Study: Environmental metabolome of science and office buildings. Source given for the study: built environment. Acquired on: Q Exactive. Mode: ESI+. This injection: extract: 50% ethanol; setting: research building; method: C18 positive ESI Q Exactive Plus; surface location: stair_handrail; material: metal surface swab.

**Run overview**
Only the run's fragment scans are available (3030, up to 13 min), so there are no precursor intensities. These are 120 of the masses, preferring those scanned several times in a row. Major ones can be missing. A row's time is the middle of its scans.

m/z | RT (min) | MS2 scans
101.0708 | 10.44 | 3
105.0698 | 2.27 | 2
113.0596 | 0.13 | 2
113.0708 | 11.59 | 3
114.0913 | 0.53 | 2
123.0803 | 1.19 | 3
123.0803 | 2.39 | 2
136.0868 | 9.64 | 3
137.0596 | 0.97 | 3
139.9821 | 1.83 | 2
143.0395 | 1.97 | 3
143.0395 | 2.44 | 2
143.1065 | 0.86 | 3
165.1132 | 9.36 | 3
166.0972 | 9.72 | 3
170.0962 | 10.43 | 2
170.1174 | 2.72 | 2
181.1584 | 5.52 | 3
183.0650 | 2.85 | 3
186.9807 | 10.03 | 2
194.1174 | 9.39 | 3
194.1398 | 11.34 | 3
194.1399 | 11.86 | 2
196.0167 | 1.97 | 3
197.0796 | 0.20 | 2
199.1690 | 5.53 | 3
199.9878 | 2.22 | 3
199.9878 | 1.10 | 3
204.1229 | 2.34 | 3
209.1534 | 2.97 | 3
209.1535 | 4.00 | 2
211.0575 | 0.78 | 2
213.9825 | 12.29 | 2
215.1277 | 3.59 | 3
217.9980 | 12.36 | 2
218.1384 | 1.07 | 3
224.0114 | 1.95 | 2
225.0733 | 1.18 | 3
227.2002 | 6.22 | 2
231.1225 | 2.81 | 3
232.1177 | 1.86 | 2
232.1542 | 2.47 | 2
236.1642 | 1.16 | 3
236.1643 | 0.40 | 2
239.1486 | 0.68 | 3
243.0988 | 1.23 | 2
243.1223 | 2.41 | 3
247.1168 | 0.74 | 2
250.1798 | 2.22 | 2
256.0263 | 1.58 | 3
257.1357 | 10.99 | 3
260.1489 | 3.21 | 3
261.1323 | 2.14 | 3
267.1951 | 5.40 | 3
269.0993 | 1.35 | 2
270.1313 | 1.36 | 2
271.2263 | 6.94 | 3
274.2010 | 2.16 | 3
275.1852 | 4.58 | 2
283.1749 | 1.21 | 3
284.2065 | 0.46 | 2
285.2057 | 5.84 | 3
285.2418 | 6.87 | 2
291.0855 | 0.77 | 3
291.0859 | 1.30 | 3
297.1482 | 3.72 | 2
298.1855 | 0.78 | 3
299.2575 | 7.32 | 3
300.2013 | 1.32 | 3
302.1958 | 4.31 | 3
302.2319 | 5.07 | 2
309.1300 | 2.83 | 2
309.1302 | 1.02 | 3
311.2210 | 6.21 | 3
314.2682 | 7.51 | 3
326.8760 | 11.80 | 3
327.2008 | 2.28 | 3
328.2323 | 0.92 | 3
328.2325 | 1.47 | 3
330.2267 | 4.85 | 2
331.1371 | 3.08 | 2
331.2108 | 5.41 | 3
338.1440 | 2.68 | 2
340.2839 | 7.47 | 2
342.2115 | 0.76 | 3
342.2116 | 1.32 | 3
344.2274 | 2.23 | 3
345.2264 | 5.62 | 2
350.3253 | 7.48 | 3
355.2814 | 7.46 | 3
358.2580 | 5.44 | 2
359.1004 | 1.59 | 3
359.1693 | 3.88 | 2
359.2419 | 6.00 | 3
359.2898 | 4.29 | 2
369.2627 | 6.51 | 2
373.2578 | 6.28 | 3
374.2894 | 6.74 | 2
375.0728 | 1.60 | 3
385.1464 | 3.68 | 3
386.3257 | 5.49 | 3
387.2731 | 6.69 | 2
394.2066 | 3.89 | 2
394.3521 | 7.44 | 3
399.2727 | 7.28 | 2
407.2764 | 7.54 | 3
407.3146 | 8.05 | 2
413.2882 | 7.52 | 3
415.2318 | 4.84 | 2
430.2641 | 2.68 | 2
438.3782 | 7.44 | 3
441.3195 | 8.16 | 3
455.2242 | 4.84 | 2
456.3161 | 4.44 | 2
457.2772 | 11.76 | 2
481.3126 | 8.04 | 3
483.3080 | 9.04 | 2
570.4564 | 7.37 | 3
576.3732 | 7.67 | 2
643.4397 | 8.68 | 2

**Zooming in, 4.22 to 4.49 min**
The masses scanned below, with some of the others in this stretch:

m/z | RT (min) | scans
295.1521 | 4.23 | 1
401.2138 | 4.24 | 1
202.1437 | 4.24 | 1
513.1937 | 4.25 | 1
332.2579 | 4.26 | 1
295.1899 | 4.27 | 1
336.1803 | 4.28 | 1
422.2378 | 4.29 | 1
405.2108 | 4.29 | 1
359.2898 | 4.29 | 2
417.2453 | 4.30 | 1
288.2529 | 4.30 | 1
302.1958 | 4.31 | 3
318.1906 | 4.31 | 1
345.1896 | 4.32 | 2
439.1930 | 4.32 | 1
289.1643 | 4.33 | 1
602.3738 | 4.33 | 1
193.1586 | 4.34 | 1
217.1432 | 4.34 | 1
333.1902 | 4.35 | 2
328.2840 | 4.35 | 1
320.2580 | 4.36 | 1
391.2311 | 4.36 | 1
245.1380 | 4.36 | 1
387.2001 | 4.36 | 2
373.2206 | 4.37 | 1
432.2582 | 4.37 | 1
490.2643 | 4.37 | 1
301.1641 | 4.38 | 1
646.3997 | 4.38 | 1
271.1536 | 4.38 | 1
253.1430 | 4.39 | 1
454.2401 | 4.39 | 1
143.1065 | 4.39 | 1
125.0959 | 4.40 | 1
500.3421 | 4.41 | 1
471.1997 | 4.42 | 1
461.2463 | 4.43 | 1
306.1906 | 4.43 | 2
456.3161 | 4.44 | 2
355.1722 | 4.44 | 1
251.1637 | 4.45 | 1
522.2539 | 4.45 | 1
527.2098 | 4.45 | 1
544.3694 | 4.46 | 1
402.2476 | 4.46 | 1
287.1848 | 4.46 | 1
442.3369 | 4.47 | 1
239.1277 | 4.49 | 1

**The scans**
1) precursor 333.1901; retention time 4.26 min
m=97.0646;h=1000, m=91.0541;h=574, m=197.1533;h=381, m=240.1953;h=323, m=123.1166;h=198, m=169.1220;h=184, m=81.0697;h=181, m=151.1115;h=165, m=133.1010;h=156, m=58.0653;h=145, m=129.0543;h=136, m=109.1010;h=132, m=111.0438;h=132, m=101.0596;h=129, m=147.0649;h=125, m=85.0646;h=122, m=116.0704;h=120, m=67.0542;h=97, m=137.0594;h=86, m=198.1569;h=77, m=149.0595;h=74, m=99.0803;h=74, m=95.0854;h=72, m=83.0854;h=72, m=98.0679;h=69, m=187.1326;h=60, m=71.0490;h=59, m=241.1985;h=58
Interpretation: C16H29O7+; most likely C16H28O7 as [M+H]+. No structure assigned. Confidence 0.82.
Peak assignments:
- m/z 67.0542 C5H7+
- m/z 71.0490 C4H7O+
- m/z 81.0697 C6H9+
- m/z 83.0854 C6H11+
- m/z 85.0646 C5H9O+
- m/z 91.0541 C7H7+
- m/z 95.0854 C7H11+
- m/z 97.0646 C6H9O+
- m/z 99.0803 C6H11O+
- m/z 101.0596 C5H9O2+
- m/z 109.1010 C8H13+
- m/z 111.0438 C6H7O2+
- m/z 123.1166 C9H15+
- m/z 129.0543 C6H9O3+
- m/z 133.1010 C10H13+
- m/z 137.0594 C8H9O2+
- m/z 147.0649 C6H11O4+
- m/z 149.0595 C9H9O2+
- m/z 151.1115 C10H15O+
- m/z 169.1220 C10H17O2+
- m/z 187.1326 C10H19O3+
- m/z 197.1533 C12H21O2+

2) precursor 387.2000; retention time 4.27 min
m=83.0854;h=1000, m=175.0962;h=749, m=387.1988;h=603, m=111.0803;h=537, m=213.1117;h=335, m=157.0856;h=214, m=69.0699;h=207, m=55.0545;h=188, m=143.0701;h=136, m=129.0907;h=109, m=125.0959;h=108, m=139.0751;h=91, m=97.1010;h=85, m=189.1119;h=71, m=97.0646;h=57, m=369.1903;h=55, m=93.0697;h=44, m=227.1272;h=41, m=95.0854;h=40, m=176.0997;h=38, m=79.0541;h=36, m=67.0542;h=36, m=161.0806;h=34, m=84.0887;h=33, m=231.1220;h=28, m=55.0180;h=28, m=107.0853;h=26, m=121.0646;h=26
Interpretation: Ion formula probably C19H31O8+. Confidence 0.88.
Peak assignments:
- m/z 55.0545 C4H7+
- m/z 69.0699 C5H9+
- m/z 83.0854 C6H11+
- m/z 93.0697 C7H9+
- m/z 97.0646 C6H9O+
- m/z 97.1010 C7H13+
- m/z 111.0803 C7H11O+
- m/z 125.0959 C8H13O+
- m/z 129.0907 C7H13O2+
- m/z 139.0751 C8H11O2+
- m/z 143.0701 C7H11O3+
- m/z 157.0856 C8H13O3+
- m/z 175.0962 C8H15O4+
- m/z 189.1119 C9H17O4+
- m/z 213.1117 C11H17O4+
- m/z 227.1272 C12H19O4+
- m/z 369.1903 C19H29O7+ (loss of H2O)
- m/z 387.1988 precursor

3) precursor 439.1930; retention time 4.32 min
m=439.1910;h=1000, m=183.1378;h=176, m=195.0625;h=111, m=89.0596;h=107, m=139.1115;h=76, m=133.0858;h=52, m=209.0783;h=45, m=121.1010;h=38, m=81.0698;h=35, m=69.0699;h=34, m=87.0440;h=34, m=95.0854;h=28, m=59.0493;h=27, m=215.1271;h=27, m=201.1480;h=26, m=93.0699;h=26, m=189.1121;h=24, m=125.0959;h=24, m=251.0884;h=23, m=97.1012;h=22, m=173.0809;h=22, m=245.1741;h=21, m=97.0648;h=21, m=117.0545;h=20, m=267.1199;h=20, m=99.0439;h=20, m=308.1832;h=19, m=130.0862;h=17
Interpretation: C20H32NaO9+; most likely C20H32O9 as [M+Na]+. No structure assigned. A better scan would help confirm this. Confidence 0.85.
Peak assignments:
- m/z 59.0493 C3H7O+
- m/z 69.0699 C5H9+
- m/z 81.0698 C6H9+
- m/z 87.0440 C4H7O2+
- m/z 89.0596 C4H9O2+
- m/z 93.0699 C7H9+
- m/z 95.0854 C7H11+
- m/z 97.0648 C6H9O+
- m/z 97.1012 C7H13+
- m/z 99.0439 C5H7O2+
- m/z 117.0545 C5H9O3+
- m/z 121.1010 C9H13+
- m/z 125.0959 C8H13O+
- m/z 133.0858 C6H13O3+
- m/z 139.1115 C9H15O+
- m/z 173.0809 C8H13O4+
- m/z 183.1378 C11H19O2+
- m/z 189.1121 C9H17O4+
- m/z 195.0625 C8H12NaO4+
- m/z 201.1480 C11H21O3+
- m/z 209.0783 C9H14NaO4+
- m/z 215.1271 C11H19O4+
- m/z 245.1741 C13H25O4+
- m/z 251.0884 C11H16NaO5+
- m/z 267.1199 C12H20NaO5+
- m/z 439.1910 precursor

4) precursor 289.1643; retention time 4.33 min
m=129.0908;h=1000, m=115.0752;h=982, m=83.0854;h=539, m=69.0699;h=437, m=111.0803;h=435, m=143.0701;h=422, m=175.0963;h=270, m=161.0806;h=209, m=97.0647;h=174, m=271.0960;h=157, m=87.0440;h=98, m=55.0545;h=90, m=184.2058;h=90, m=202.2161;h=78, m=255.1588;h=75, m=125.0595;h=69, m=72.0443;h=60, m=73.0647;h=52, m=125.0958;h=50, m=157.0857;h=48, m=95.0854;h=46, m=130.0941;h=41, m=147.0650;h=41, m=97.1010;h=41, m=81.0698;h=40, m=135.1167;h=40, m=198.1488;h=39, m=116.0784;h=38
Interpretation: C14H25O6+; most likely C14H24O6 as [M+H]+. No structure assigned. Confidence 0.94.
Peak assignments:
- m/z 55.0545 C4H7+
- m/z 69.0699 C5H9+
- m/z 73.0647 C4H9O+
- m/z 81.0698 C6H9+
- m/z 83.0854 C6H11+
- m/z 87.0440 C4H7O2+
- m/z 95.0854 C7H11+
- m/z 97.0647 C6H9O+
- m/z 97.1010 C7H13+
- m/z 111.0803 C7H11O+
- m/z 115.0752 C6H11O2+
- m/z 125.0595 C7H9O2+
- m/z 125.0958 C8H13O+
- m/z 129.0908 C7H13O2+
- m/z 143.0701 C7H11O3+
- m/z 147.0650 C6H11O4+
- m/z 157.0857 C8H13O3+
- m/z 161.0806 C7H13O4+
- m/z 175.0963 C8H15O4+

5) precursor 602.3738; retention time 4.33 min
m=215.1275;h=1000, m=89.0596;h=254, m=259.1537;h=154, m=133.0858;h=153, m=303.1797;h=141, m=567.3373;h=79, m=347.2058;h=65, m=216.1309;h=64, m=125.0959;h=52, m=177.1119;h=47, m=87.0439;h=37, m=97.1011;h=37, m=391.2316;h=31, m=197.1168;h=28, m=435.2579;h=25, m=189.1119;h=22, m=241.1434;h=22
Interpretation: C27H56NO13+; most likely C27H52O13 as [M+NH4]+. No structure assigned. Confidence 0.98.
Peak assignments:
- m/z 89.0596 C4H9O2+
- m/z 125.0959 C8H13O+
- m/z 133.0858 C6H13O3+
- m/z 177.1119 C8H17O4+
- m/z 215.1275 C11H19O4+
- m/z 259.1537 C13H23O5+
- m/z 303.1797 C15H27O6+
- m/z 567.3373 C27H51O12+ (loss of H2O + NH3)
Candidates for C27H52O13 [M+NH4]+, with the chance of each:
- 0.15 O=C(O)CCCCCCCC(=O)OCCOCCOCCOCCOCCOCCOCCOCCOCCO (in silico)
- 0.07 O=C(CCCCCCCC(=O)OCCOCCOCCOCCOCCO)OCCOCCOCCOCCO (in silico)
- 0.78 other

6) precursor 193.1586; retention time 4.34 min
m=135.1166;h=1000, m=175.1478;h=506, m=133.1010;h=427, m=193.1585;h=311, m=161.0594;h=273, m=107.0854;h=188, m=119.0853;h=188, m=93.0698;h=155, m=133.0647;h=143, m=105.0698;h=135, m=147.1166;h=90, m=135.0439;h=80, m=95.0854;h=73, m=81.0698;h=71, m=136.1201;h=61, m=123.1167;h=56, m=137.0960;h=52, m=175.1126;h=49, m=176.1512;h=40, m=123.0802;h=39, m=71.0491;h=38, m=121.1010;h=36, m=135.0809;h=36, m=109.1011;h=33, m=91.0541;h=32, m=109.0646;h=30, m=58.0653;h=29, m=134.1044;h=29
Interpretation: C13H21O+; most likely C13H20O as [M+H]+. No structure assigned. Confidence 0.79.
Peak assignments:
- m/z 81.0698 C6H9+
- m/z 93.0698 C7H9+
- m/z 95.0854 C7H11+ (loss of C6H10O)
- m/z 105.0698 C8H9+ (loss of C5H12O)
- m/z 107.0854 C8H11+ (loss of C5H10O)
- m/z 119.0853 C9H11+ (loss of C4H10O)
- m/z 123.1167 C9H15+ (loss of C4H6O)
- m/z 133.1010 C10H13+ (loss of C3H8O)
- m/z 135.1166 C10H15+ (loss of C3H6O)
- m/z 137.0960 C9H13O+ (loss of C4H8)
- m/z 147.1166 C11H15+ (loss of C2H6O)
- m/z 175.1478 C13H19+ (loss of H2O)
- m/z 193.1585 precursor
Candidates for C13H20O [M+H]+, with the chance of each:
- 0.05 Ionone, CC(=O)C=CC1C(C)=CCCC1(C)C
- 0.05 1-(3-methyl-6-prop-1-en-2-ylcyclohex-2-en-1-yl)propan-2-one, C=C(C)C1CCC(C)=CC1CC(C)=O
- 0.04 pseudoionone, CC(=O)C=CC=C(C)CCC=C(C)C
- 0.86 other

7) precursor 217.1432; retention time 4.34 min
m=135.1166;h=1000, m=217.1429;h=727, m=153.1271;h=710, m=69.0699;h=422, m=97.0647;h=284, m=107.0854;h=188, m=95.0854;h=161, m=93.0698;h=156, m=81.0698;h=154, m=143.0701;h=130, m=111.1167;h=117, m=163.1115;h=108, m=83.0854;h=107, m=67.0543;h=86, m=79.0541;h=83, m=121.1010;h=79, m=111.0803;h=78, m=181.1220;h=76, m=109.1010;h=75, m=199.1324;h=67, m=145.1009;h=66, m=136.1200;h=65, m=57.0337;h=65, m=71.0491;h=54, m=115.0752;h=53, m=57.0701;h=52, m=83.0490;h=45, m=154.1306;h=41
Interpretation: Ion formula C11H21O4+; adduct and structure open. Confidence 1.00.
Peak assignments:
- m/z 57.0337 C3H5O+
- m/z 57.0701 C4H9+
- m/z 67.0543 C5H7+
- m/z 69.0699 C5H9+
- m/z 71.0491 C4H7O+
- m/z 79.0541 C6H7+
- m/z 81.0698 C6H9+
- m/z 83.0490 C5H7O+
- m/z 83.0854 C6H11+
- m/z 93.0698 C7H9+
- m/z 95.0854 C7H11+
- m/z 97.0647 C6H9O+
- m/z 107.0854 C8H11+
- m/z 109.1010 C8H13+
- m/z 111.0803 C7H11O+
- m/z 111.1167 C8H15+
- m/z 115.0752 C6H11O2+
- m/z 121.1010 C9H13+
- m/z 135.1166 C10H15+
- m/z 143.0701 C7H11O3+ (loss of C4H10O)
- m/z 145.1009 C11H13+
- m/z 153.1271 C10H17O+ (loss of CH2O2 + H2O)
- m/z 163.1115 C11H15O+ (loss of 3 H2O)
- m/z 181.1220 C11H17O2+ (loss of 2 H2O)
- m/z 199.1324 C11H19O3+ (loss of H2O)
- m/z 217.1429 precursor

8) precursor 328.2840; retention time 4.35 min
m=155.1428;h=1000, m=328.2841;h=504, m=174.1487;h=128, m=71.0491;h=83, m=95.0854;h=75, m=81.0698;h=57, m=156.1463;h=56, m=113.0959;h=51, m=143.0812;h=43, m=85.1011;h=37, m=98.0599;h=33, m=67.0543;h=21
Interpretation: Ion formula C19H38NO3+; adduct and structure open. Confidence 0.99.
Peak assignments:
- m/z 71.0491 C4H7O+
- m/z 81.0698 C6H9+
- m/z 95.0854 C7H11+
- m/z 113.0959 C7H13O+
- m/z 155.1428 C10H19O+
- m/z 174.1487 C9H20NO2+
- m/z 328.2841 precursor

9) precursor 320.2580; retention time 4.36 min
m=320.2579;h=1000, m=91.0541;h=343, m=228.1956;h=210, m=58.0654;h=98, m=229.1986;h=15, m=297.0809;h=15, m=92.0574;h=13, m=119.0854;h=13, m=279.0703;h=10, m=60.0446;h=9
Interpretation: C20H34NO2+; most likely C20H34NO2 as [M]+. No structure assigned. Confidence 0.94. Likely class: Benzene and substituted derivatives.
Peak assignments:
- m/z 58.0654 C3H8N+
- m/z 91.0541 C7H7+
- m/z 228.1956 C13H26NO2+ (loss of C7H8)
- m/z 320.2579 precursor
Candidates for C20H34NO2 [M]+, with the chance of each:
- 0.17 C[N+](C)(CCCCCCCCCCC(=O)O)Cc1ccccc1 (in silico)
- 0.83 other

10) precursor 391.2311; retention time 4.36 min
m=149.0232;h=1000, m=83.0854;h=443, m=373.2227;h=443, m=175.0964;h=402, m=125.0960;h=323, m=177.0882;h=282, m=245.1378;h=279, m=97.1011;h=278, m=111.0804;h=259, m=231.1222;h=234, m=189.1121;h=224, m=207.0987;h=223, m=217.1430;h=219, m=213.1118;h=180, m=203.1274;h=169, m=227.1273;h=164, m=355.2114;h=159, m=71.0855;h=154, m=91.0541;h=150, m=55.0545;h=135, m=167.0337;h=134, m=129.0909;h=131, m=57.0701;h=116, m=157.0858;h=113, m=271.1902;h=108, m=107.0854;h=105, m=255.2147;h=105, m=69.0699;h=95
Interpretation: Ion formula probably C19H35O8+.
Peak assignments:
- m/z 55.0545 C4H7+
- m/z 57.0701 C4H9+
- m/z 69.0699 C5H9+
- m/z 71.0855 C5H11+
- m/z 83.0854 C6H11+
- m/z 91.0541 C7H7+
- m/z 97.1011 C7H13+
- m/z 107.0854 C8H11+
- m/z 111.0804 C7H11O+
- m/z 125.0960 C8H13O+
- m/z 129.0909 C7H13O2+
- m/z 149.0232 C8H5O3+
- m/z 157.0858 C8H13O3+
- m/z 167.0337 C8H7O4+
- m/z 175.0964 C8H15O4+
- m/z 189.1121 C9H17O4+
- m/z 203.1274 C10H19O4+
- m/z 213.1118 C11H17O4+
- m/z 217.1430 C11H21O4+
- m/z 227.1273 C12H19O4+
- m/z 231.1222 C11H19O5+
- m/z 245.1378 C12H21O5+
- m/z 271.1902 C15H27O4+
- m/z 355.2114 C19H31O6+ (loss of 2 H2O)
- m/z 373.2227 C19H33O7+ (loss of H2O)

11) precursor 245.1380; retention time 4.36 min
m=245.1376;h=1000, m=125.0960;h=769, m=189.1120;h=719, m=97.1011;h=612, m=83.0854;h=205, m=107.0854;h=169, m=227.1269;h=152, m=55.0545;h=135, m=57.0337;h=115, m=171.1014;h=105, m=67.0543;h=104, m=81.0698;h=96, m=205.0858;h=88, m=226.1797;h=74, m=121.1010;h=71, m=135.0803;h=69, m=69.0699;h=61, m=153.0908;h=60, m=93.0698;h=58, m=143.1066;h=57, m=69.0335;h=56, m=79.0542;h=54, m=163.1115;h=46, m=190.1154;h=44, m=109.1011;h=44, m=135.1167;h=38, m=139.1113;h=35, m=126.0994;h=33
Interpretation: Ion formula C12H21O5+; adduct and structure open. Confidence 1.00.
Peak assignments:
- m/z 55.0545 C4H7+
- m/z 57.0337 C3H5O+
- m/z 67.0543 C5H7+
- m/z 69.0335 C4H5O+
- m/z 69.0699 C5H9+
- m/z 79.0542 C6H7+
- m/z 81.0698 C6H9+
- m/z 83.0854 C6H11+
- m/z 93.0698 C7H9+
- m/z 97.1011 C7H13+
- m/z 107.0854 C8H11+
- m/z 109.1011 C8H13+
- m/z 121.1010 C9H13+
- m/z 125.0960 C8H13O+
- m/z 135.0803 C9H11O+
- m/z 135.1167 C10H15+
- m/z 139.1113 C9H15O+
- m/z 143.1066 C8H15O2+
- m/z 153.0908 C9H13O2+ (loss of C3H8O3)
- m/z 163.1115 C11H15O+
- m/z 171.1014 C9H15O3+ (loss of C3H6O2)
- m/z 189.1120 C9H17O4+ (loss of C3H4O)
- m/z 227.1269 C12H19O4+ (loss of H2O)
- m/z 245.1376 precursor

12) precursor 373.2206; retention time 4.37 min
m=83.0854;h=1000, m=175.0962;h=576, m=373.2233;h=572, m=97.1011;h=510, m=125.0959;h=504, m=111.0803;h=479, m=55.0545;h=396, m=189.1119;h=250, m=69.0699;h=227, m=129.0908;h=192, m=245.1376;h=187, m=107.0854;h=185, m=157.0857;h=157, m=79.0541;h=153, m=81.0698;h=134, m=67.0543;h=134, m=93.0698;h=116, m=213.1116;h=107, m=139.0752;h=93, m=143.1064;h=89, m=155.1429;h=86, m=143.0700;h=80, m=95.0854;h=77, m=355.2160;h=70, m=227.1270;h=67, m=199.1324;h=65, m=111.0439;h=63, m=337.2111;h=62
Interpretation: Ion formula probably C19H33O7+. Confidence 0.88.
Peak assignments:
- m/z 55.0545 C4H7+
- m/z 67.0543 C5H7+
- m/z 69.0699 C5H9+
- m/z 79.0541 C6H7+
- m/z 81.0698 C6H9+
- m/z 83.0854 C6H11+
- m/z 93.0698 C7H9+
- m/z 95.0854 C7H11+
- m/z 97.1011 C7H13+
- m/z 107.0854 C8H11+
- m/z 111.0439 C6H7O2+
- m/z 111.0803 C7H11O+
- m/z 125.0959 C8H13O+
- m/z 129.0908 C7H13O2+
- m/z 139.0752 C8H11O2+
- m/z 143.0700 C7H11O3+
- m/z 143.1064 C8H15O2+
- m/z 155.1429 C10H19O+
- m/z 157.0857 C8H13O3+
- m/z 175.0962 C8H15O4+
- m/z 189.1119 C9H17O4+
- m/z 199.1324 C11H19O3+
- m/z 213.1116 C11H17O4+
- m/z 227.1270 C12H19O4+
- m/z 245.1376 C12H21O5+
- m/z 373.2233 precursor

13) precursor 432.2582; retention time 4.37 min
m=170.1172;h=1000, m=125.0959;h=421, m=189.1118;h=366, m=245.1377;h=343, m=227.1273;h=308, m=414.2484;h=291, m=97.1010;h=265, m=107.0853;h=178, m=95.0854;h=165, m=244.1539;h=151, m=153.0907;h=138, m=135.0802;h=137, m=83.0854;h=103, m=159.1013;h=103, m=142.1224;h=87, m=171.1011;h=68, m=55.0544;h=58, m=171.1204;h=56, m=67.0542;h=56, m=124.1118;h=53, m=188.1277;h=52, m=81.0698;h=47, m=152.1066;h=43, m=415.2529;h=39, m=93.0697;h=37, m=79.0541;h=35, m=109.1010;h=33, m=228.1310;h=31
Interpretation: Ion formula C21H38NO8+; adduct and structure open. Confidence 0.93.
Peak assignments:
- m/z 55.0544 C4H7+
- m/z 67.0542 C5H7+
- m/z 81.0698 C6H9+
- m/z 83.0854 C6H11+
- m/z 95.0854 C7H11+
- m/z 97.1010 C7H13+
- m/z 107.0853 C8H11+
- m/z 124.1118 C8H14N+
- m/z 125.0959 C8H13O+
- m/z 135.0802 C9H11O+
- m/z 142.1224 C8H16NO+
- m/z 152.1066 C9H14NO+
- m/z 153.0907 C9H13O2+
- m/z 159.1013 C8H15O3+
- m/z 170.1172 C9H16NO2+
- m/z 171.1011 C9H15O3+
- m/z 188.1277 C9H18NO3+
- m/z 189.1118 C9H17O4+
- m/z 227.1273 C12H19O4+
- m/z 244.1539 C12H22NO4+
- m/z 245.1377 C12H21O5+
- m/z 414.2484 C21H36NO7+ (loss of H2O)

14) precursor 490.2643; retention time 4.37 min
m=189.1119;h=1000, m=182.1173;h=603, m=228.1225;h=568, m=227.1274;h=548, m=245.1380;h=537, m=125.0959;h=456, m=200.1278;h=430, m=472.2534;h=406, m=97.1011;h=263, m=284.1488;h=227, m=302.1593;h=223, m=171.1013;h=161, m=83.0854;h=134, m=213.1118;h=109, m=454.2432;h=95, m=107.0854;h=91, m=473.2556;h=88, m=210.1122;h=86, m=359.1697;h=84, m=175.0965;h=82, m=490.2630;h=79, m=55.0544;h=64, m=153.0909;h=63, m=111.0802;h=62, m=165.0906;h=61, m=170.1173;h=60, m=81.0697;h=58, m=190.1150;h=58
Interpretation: Ion formula C23H40NO10+; adduct and structure open. Confidence 0.99. Likely class: Carboxylic acids and derivatives.
Peak assignments:
- m/z 55.0544 C4H7+
- m/z 81.0697 C6H9+
- m/z 83.0854 C6H11+
- m/z 97.1011 C7H13+
- m/z 107.0854 C8H11+
- m/z 111.0802 C7H11O+
- m/z 125.0959 C8H13O+
- m/z 153.0909 C9H13O2+
- m/z 165.0906 C10H13O2+
- m/z 170.1173 C9H16NO2+
- m/z 171.1013 C9H15O3+
- m/z 175.0965 C8H15O4+
- m/z 182.1173 C10H16NO2+
- m/z 189.1119 C9H17O4+
- m/z 200.1278 C10H18NO3+
- m/z 210.1122 C11H16NO3+
- m/z 213.1118 C11H17O4+
- m/z 227.1274 C12H19O4+
- m/z 228.1225 C11H18NO4+
- m/z 245.1380 C12H21O5+
- m/z 284.1488 C14H22NO5+
- m/z 302.1593 C14H24NO6+
- m/z 359.1697 C17H27O8+
- m/z 454.2432 C23H36NO8+ (loss of 2 H2O)
- m/z 472.2534 C23H38NO9+ (loss of H2O)
- m/z 490.2630 precursor

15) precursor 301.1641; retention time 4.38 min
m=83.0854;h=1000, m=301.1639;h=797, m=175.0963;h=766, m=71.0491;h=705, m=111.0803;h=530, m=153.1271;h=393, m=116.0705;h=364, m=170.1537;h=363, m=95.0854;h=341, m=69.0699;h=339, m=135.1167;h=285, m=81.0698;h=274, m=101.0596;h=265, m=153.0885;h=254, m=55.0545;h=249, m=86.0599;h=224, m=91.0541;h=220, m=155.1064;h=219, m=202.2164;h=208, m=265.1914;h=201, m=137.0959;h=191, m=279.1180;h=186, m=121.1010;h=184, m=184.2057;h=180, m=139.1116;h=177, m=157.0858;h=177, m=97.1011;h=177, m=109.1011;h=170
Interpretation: Ion formula probably C15H25O6+. Confidence 0.65.
Peak assignments:
- m/z 55.0545 C4H7+
- m/z 69.0699 C5H9+
- m/z 71.0491 C4H7O+
- m/z 81.0698 C6H9+
- m/z 83.0854 C6H11+
- m/z 91.0541 C7H7+
- m/z 95.0854 C7H11+
- m/z 97.1011 C7H13+
- m/z 101.0596 C5H9O2+
- m/z 109.1011 C8H13+
- m/z 111.0803 C7H11O+
- m/z 121.1010 C9H13+
- m/z 135.1167 C10H15+
- m/z 137.0959 C9H13O+
- m/z 139.1116 C9H15O+
- m/z 153.1271 C10H17O+
- m/z 155.1064 C9H15O2+
- m/z 157.0858 C8H13O3+
- m/z 175.0963 C8H15O4+
- m/z 301.1639 precursor

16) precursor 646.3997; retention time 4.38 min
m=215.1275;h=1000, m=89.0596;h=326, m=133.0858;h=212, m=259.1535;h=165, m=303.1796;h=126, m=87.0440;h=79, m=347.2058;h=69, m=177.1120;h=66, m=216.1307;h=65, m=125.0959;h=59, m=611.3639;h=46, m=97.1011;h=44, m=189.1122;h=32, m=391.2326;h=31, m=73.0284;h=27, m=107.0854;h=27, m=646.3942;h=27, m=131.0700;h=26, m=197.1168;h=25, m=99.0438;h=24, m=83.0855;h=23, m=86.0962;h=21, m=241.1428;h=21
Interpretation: C29H60NO14+; most likely C29H56O14 as [M+NH4]+. No structure assigned. Confidence 0.98.
Peak assignments:
- m/z 87.0440 C4H7O2+
- m/z 89.0596 C4H9O2+
- m/z 97.1011 C7H13+
- m/z 125.0959 C8H13O+
- m/z 133.0858 C6H13O3+
- m/z 177.1120 C8H17O4+
- m/z 215.1275 C11H19O4+
- m/z 259.1535 C13H23O5+
- m/z 303.1796 C15H27O6+
- m/z 347.2058 C17H31O7+
- m/z 611.3639 C29H55O13+ (loss of H2O + NH3)
- m/z 646.3942 precursor
Candidates for C29H56O14 [M+NH4]+, with the chance of each:
- 0.16 O=C(O)CCCCCCCC(=O)OCCOCCOCCOCCOCCOCCOCCOCCOCCOCCO (in silico)
- 0.84 other

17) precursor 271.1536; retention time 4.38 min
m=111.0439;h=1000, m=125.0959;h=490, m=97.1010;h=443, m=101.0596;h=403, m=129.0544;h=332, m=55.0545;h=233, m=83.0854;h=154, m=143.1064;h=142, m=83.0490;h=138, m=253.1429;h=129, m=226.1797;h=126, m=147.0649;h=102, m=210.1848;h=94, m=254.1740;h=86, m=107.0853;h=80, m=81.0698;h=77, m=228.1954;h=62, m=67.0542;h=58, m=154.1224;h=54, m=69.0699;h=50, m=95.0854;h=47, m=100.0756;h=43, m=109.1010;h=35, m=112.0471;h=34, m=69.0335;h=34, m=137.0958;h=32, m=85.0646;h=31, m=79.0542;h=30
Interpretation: Appears at about the same time as scan 4, and the two masses fit one molecule, C14H24O6, as [M+H]+ there and [M+H-H2O]+ here. The ion is then C14H23O5+.
Peak assignments:
- m/z 55.0545 C4H7+
- m/z 67.0542 C5H7+
- m/z 69.0699 C5H9+
- m/z 81.0698 C6H9+
- m/z 83.0490 C5H7O+
- m/z 83.0854 C6H11+
- m/z 95.0854 C7H11+
- m/z 97.1010 C7H13+
- m/z 101.0596 C5H9O2+
- m/z 107.0853 C8H11+
- m/z 111.0439 C6H7O2+
- m/z 125.0959 C8H13O+
- m/z 129.0544 C6H9O3+
- m/z 143.1064 C8H15O2+
- m/z 147.0649 C6H11O4+
- m/z 253.1429 C14H21O4+ (loss of H2O)

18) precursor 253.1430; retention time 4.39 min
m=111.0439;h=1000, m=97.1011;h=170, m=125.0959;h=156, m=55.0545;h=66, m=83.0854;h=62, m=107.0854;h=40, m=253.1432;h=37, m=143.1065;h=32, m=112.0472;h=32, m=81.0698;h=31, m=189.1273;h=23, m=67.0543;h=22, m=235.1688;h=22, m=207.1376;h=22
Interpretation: Elutes with scan 4, and together they fit one molecule, C14H24O6, as [M+H]+ there and [M+H-2H2O]+ here. The ion is then C14H21O4+.
Peak assignments:
- m/z 55.0545 C4H7+
- m/z 83.0854 C6H11+
- m/z 97.1011 C7H13+
- m/z 107.0854 C8H11+
- m/z 111.0439 C6H7O2+
- m/z 125.0959 C8H13O+
- m/z 253.1432 precursor

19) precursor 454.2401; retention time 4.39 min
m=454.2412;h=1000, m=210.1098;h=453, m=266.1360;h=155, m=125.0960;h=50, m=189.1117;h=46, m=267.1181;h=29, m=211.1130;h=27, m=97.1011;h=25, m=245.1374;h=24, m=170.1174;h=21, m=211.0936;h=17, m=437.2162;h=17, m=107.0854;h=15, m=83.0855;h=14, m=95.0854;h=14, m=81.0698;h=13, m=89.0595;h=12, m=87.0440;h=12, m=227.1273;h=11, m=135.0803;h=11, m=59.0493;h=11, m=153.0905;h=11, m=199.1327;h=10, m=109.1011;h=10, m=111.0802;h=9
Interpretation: Fragments with one fitting formula: 125.0960 C8H13O+, 97.1011 C7H13+. Tentative formulas, best first: C18H36N3O10+ 0.14. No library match.

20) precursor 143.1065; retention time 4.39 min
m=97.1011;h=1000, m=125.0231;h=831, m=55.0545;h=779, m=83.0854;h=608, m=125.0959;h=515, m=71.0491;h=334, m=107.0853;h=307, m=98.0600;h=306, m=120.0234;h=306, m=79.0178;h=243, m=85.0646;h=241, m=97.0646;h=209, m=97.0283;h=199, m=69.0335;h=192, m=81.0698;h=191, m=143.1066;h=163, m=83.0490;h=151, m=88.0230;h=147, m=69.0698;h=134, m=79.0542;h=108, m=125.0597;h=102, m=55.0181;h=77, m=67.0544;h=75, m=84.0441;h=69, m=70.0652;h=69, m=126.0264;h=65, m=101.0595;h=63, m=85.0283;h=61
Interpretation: C8H15O2+; most likely C8H14O2 as [M+H]+. No structure assigned. Confidence 0.76.
Peak assignments:
- m/z 55.0181 C3H3O+ (loss of C5H12O)
- m/z 55.0545 C4H7+ (loss of C4H8O2)
- m/z 67.0544 C5H7+ (loss of C3H8O2)
- m/z 69.0335 C4H5O+ (loss of C4H10O)
- m/z 69.0698 C5H9+ (loss of C3H6O2)
- m/z 71.0491 C4H7O+ (loss of C4H8O)
- m/z 79.0542 C6H7+
- m/z 81.0698 C6H9+ (loss of C2H6O2)
- m/z 83.0490 C5H7O+ (loss of C3H8O)
- m/z 83.0854 C6H11+ (loss of C2H4O2)
- m/z 85.0283 C4H5O2+ (loss of C4H10)
- m/z 85.0646 C5H9O+ (loss of C3H6O)
- m/z 97.0646 C6H9O+ (loss of C2H6O)
- m/z 97.1011 C7H13+ (loss of CH2O2)
- m/z 101.0595 C5H9O2+ (loss of C3H6)
- m/z 107.0853 C8H11+ (loss of 2 H2O)
- m/z 125.0959 C8H13O+ (loss of H2O)
- m/z 143.1066 precursor

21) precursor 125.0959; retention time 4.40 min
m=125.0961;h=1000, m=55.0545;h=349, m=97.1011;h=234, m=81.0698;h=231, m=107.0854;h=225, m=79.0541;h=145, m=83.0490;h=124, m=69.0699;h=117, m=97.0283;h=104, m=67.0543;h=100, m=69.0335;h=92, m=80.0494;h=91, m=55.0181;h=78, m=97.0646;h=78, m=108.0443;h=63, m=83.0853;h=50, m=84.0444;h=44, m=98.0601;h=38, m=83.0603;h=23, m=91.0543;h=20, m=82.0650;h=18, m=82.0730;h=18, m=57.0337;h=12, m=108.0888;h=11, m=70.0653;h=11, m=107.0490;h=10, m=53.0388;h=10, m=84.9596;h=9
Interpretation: Appears at about the same time as scan 20, and together they fit one molecule, C8H14O2, as [M+H]+ there and [M+H-H2O]+ here. So this ion is probably C8H13O+.
Peak assignments:
- m/z 55.0181 C3H3O+ (loss of C5H10)
- m/z 55.0545 C4H7+ (loss of C4H6O)
- m/z 67.0543 C5H7+ (loss of C3H6O)
- m/z 69.0335 C4H5O+ (loss of C4H8)
- m/z 69.0699 C5H9+ (loss of C3H4O)
- m/z 79.0541 C6H7+ (loss of C2H6O)
- m/z 81.0698 C6H9+ (loss of C2H4O)
- m/z 83.0490 C5H7O+ (loss of C3H6)
- m/z 83.0853 C6H11+ (loss of C2H2O)
- m/z 91.0543 C7H7+
- m/z 97.0646 C6H9O+ (loss of C2H4)
- m/z 97.1011 C7H13+ (loss of CO)
- m/z 107.0854 C8H11+ (loss of H2O)
- m/z 125.0961 precursor

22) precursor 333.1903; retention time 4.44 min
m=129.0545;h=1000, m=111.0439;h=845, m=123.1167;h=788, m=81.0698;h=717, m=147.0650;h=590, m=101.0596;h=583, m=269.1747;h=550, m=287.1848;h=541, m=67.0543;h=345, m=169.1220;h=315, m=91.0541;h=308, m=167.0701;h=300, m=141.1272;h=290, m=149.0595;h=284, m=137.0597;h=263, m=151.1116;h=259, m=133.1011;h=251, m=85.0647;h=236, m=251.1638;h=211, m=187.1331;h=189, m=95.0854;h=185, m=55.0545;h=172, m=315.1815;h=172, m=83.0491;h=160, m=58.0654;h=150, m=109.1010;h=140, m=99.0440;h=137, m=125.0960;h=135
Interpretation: C16H29O7+; most likely C16H28O7 as [M+H]+. No structure assigned. Confidence 0.92.
Peak assignments:
- m/z 55.0545 C4H7+
- m/z 67.0543 C5H7+
- m/z 81.0698 C6H9+
- m/z 83.0491 C5H7O+
- m/z 85.0647 C5H9O+
- m/z 91.0541 C7H7+
- m/z 95.0854 C7H11+
- m/z 99.0440 C5H7O2+
- m/z 101.0596 C5H9O2+
- m/z 109.1010 C8H13+
- m/z 111.0439 C6H7O2+
- m/z 123.1167 C9H15+
- m/z 125.0960 C8H13O+
- m/z 129.0545 C6H9O3+
- m/z 133.1011 C10H13+
- m/z 137.0597 C8H9O2+
- m/z 141.1272 C9H17O+
- m/z 147.0650 C6H11O4+
- m/z 149.0595 C9H9O2+
- m/z 151.1116 C10H15O+
- m/z 167.0701 C9H11O3+
- m/z 169.1220 C10H17O2+
- m/z 187.1331 C10H19O3+
- m/z 251.1638 C15H23O3+
- m/z 269.1747 C15H25O4+ (loss of CH2O2 + H2O)
- m/z 287.1848 C15H27O5+ (loss of CH2O2)

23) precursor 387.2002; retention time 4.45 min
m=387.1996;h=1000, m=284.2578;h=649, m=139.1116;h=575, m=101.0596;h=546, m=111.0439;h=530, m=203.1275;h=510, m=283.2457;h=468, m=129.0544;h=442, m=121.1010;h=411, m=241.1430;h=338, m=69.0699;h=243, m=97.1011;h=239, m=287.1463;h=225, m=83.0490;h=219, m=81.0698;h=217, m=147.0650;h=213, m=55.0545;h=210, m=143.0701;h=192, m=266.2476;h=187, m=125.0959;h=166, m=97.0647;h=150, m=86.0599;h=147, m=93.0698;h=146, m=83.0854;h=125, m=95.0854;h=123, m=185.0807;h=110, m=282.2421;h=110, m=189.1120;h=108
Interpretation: Ion formula probably C19H31O8+. A better scan would help confirm this. Confidence 0.83.
Peak assignments:
- m/z 55.0545 C4H7+
- m/z 69.0699 C5H9+
- m/z 81.0698 C6H9+
- m/z 83.0490 C5H7O+
- m/z 83.0854 C6H11+
- m/z 93.0698 C7H9+
- m/z 95.0854 C7H11+
- m/z 97.0647 C6H9O+
- m/z 97.1011 C7H13+
- m/z 101.0596 C5H9O2+
- m/z 111.0439 C6H7O2+
- m/z 121.1010 C9H13+
- m/z 125.0959 C8H13O+
- m/z 129.0544 C6H9O3+
- m/z 139.1116 C9H15O+
- m/z 143.0701 C7H11O3+
- m/z 147.0650 C6H11O4+
- m/z 185.0807 C9H13O4+
- m/z 189.1120 C9H17O4+
- m/z 203.1275 C10H19O4+
- m/z 241.1430 C13H21O4+
- m/z 387.1996 precursor

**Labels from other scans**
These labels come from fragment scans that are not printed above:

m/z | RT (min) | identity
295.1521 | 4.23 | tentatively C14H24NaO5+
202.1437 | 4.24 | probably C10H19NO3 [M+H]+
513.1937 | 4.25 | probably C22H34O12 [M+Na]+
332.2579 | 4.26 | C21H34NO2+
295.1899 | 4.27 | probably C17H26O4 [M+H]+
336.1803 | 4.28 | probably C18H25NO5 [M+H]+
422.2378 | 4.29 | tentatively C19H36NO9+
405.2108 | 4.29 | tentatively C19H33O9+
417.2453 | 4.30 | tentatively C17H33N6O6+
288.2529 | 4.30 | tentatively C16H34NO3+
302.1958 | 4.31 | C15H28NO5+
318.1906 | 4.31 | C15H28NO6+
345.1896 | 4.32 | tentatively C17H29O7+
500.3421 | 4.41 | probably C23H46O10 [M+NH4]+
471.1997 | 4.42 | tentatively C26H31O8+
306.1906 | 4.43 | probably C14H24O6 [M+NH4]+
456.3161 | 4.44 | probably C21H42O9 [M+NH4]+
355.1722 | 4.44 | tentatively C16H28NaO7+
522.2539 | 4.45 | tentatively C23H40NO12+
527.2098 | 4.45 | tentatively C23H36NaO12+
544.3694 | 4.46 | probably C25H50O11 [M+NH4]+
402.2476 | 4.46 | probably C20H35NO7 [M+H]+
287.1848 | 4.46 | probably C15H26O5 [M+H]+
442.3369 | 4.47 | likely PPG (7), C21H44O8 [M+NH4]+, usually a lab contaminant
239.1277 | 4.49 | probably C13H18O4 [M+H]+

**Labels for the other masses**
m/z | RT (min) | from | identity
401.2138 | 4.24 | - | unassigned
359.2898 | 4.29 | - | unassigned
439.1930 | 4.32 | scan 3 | probably C20H32O9 [M+Na]+
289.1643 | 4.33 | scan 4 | probably C14H24O6 [M+H]+
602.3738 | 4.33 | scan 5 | probably C27H52O13 [M+NH4]+
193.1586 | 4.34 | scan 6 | probably C13H20O [M+H]+
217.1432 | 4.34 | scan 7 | C11H21O4+
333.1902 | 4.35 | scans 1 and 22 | probably C16H28O7 [M+H]+
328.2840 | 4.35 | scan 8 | C19H38NO3+
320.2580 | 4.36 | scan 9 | probably C20H34NO2 [M]+
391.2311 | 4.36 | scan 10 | tentatively C19H35O8+
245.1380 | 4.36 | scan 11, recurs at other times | C12H21O5+ (perhaps background, or a peak's tail)
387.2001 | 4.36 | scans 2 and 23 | tentatively C19H31O8+
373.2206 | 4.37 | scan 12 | tentatively C19H33O7+
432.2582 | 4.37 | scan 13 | C21H38NO8+
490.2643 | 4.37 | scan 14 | C23H40NO10+
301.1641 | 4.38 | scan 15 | tentatively C15H25O6+
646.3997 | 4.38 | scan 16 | probably C29H56O14 [M+NH4]+
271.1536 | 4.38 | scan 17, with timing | probably [M+H-H2O]+ of the molecule that gives 289.1643 (C14H24O6)
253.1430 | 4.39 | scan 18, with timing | probably [M+H-2H2O]+ of the molecule that gives 289.1643 (C14H24O6)
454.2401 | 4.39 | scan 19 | unassigned
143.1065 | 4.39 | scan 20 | probably C8H14O2 [M+H]+
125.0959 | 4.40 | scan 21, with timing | probably [M+H-H2O]+ of the molecule that gives 143.1065 (C8H14O2)
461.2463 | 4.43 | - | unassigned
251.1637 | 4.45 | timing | probably [M+H-2H2O]+ of the molecule that gives 287.1848 (C15H26O5)

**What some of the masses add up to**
- At 4.33 min, 3 masses probably come from one molecule, C14H24O6: 289.1643 [M+H]+, 271.1536 [M+H-H2O]+ and 253.1430 [M+H-2H2O]+.
- At 4.39 min, 2 masses probably come from one molecule, C8H14O2: 143.1065 [M+H]+ and 125.0959 [M+H-H2O]+.
- At 4.46 min, 2 masses probably come from one molecule, C15H26O5: 287.1848 [M+H]+ and 251.1637 [M+H-2H2O]+.